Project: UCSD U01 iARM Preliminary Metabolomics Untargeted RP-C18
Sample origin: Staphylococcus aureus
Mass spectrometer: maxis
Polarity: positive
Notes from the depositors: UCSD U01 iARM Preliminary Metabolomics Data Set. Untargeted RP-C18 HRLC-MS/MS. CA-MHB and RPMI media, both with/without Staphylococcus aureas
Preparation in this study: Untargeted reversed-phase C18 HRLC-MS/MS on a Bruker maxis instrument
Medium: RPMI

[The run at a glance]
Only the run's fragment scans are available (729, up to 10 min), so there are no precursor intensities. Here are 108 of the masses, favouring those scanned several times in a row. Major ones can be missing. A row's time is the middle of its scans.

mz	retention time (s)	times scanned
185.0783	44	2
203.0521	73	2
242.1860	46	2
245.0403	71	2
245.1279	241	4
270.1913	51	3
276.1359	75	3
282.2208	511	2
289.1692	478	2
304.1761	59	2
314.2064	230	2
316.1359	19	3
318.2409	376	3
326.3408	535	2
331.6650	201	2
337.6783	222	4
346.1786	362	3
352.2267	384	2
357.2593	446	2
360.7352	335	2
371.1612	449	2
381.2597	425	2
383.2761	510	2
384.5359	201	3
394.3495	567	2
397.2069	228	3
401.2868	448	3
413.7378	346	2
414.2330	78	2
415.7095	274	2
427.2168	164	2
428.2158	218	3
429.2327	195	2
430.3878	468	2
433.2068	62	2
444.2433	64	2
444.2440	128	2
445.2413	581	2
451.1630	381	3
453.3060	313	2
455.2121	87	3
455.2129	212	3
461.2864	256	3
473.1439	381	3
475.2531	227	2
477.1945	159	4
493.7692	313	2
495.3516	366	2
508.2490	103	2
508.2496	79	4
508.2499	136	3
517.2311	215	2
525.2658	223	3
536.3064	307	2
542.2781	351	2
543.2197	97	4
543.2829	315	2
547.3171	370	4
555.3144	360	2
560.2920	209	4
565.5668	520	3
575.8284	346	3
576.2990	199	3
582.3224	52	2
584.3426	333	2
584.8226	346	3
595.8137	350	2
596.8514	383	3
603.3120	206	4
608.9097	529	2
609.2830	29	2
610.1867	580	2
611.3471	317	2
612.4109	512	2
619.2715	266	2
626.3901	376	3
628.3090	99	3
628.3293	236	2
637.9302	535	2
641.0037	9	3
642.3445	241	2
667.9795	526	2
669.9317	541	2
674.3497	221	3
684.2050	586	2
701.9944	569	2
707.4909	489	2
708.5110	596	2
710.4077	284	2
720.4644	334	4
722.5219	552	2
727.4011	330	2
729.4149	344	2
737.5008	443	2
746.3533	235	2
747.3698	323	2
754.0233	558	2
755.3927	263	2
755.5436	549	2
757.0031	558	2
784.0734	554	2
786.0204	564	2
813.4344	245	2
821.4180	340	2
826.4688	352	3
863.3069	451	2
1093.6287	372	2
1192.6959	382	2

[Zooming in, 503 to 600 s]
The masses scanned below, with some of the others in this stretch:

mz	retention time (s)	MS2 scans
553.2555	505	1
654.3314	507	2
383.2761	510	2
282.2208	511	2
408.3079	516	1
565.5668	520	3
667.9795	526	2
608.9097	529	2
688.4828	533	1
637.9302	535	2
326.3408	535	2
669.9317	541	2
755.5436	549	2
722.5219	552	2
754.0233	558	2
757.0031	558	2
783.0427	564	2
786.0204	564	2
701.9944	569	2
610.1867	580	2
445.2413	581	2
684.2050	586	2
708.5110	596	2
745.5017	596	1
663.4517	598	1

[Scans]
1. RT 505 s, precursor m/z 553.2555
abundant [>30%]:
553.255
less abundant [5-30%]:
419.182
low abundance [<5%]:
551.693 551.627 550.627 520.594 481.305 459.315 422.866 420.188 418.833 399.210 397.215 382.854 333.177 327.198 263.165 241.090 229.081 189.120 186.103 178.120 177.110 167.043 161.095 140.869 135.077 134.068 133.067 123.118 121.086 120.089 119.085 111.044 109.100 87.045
Small ions: 123.118 C9H15+, 121.086 C5H13O3+, 87.045 C4H7O2+.

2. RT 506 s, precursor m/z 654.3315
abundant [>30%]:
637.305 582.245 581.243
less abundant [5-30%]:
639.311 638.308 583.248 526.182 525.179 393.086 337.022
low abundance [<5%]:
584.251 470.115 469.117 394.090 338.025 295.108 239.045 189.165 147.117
Mass differences fit NH3 to 637.305. Ranked ion formulas (unconfirmed): C42H44N3O4+ 0.17; C36H48NO10+ 0.12.

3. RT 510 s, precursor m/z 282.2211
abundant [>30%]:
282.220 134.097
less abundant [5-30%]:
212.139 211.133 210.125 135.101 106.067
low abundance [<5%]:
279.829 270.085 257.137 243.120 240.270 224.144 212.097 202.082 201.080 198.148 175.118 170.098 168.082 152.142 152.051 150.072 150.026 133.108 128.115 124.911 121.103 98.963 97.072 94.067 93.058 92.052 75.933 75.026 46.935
Tentatively DBDPA, CC(C)(C)c1ccc(Nc2ccc(C(C)(C)C)cc2)cc1 or a related isomer (C20H27N, [M+H]+). This scan alone may not settle the call. Estimated probability 0.59.
Peaks: 282.220 C20H28N+ (precursor); 134.097 C9H12N+; 106.067 C7H8N+
Candidates for C20H27N [M+H]+, with the chance of each: DBDPA, CC(C)(C)c1ccc(Nc2ccc(C(C)(C)C)cc2)cc1: 35%; N-phenyl-4-(2,4,4-trimethylpentan-2-yl)aniline, CC(C)(C)CC(C)(C)c1ccc(Nc2ccccc2)cc1: 17%; something else: 48%

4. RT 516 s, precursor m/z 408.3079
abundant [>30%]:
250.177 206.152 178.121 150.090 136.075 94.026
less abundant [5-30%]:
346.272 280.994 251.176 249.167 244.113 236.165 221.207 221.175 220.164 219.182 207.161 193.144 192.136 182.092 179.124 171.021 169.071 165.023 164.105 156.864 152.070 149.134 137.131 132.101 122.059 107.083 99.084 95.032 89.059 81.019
Small ions: 149.134 C11H17+, 89.059 C4H9O2+.

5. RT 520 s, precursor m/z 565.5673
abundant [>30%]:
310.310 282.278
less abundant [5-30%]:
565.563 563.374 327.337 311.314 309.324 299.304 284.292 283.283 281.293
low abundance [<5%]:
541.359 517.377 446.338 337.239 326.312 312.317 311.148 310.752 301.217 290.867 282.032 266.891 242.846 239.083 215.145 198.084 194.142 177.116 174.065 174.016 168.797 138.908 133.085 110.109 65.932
[M+H]+ of C36H72N2O2; probably N-[2-(hexadecanoylamino)ethyl]octadecanamide, CCCCCCCCCCCCCCCCCC(=O)NCCNC(=O)CCCCCCCCCCCCCCC or a near isomer. Estimated probability 0.71.
Peaks: 565.563 C36H73N2O2+ (precursor); 327.337 C20H43N2O+; 310.310 C20H40NO+; 309.324 C20H41N2+; 299.304 C18H39N2O+; 282.278 C18H36NO+; 281.293 C18H37N2+

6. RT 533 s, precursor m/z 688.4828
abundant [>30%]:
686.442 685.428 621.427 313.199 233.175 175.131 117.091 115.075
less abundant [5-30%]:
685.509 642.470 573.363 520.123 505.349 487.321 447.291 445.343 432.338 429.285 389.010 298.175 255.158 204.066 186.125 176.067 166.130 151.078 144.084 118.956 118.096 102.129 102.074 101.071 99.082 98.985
Small ions: 102.129 C6H16N+, 101.071 C4H9N2O+.

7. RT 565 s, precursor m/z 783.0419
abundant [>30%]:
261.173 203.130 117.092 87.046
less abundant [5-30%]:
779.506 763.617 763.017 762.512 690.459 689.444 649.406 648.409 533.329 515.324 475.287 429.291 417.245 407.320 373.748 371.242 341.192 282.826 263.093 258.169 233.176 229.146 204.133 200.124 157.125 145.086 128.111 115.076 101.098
Small ions: 101.098 C6H13O+, 87.046 C4H7O2+.

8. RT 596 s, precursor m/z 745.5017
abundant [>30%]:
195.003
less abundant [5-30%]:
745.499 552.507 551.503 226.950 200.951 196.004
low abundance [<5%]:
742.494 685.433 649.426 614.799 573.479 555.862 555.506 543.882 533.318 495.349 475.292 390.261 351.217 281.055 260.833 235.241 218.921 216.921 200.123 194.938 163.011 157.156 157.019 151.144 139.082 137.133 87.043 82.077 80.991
C38H75NaO10P+; most likely C38H75O10P as [M+Na]+. No structure assigned. Estimated probability 0.83.
Peaks: 745.499 C38H75NaO10P+ (precursor); 195.003 C3H9NaO6P+

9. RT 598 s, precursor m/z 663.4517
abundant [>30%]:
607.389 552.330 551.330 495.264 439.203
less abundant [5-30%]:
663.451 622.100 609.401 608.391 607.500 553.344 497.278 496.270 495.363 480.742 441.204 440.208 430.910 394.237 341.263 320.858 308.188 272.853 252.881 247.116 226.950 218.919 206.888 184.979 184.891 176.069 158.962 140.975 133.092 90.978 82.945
Ion formula C42H64O4P+; adduct and structure open. Estimated probability 0.98.
Peaks: 663.451 C42H64O4P+ (precursor); 607.389 C38H56O4P+ loss of C4H8; 553.344 C34H50O4P+; 551.330 C34H48O4P+; 497.278 C30H42O4P+; 495.264 C30H40O4P+; 439.203 C26H32O4P+

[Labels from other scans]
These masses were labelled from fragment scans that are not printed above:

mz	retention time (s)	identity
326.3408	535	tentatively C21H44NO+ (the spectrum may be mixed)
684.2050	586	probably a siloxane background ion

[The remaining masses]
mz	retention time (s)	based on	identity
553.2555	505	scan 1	unknown
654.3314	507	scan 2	unknown
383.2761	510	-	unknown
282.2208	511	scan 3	tentatively DBDPA or an isomer, C20H27N [M+H]+, usually a lab contaminant
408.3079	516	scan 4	unknown
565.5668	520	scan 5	likely N-[2-(hexadecanoylamino)ethyl]octadecanamide or an isomer, C36H72N2O2 [M+H]+, usually a lab contaminant
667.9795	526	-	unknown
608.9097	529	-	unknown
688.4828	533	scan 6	unknown
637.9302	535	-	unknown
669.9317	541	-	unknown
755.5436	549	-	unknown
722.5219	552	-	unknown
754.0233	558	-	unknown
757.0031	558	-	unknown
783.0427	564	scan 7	unknown
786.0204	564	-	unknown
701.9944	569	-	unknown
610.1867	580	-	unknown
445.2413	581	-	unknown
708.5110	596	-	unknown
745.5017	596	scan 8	probably C38H75O10P [M+Na]+
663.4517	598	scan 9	C42H64O4P+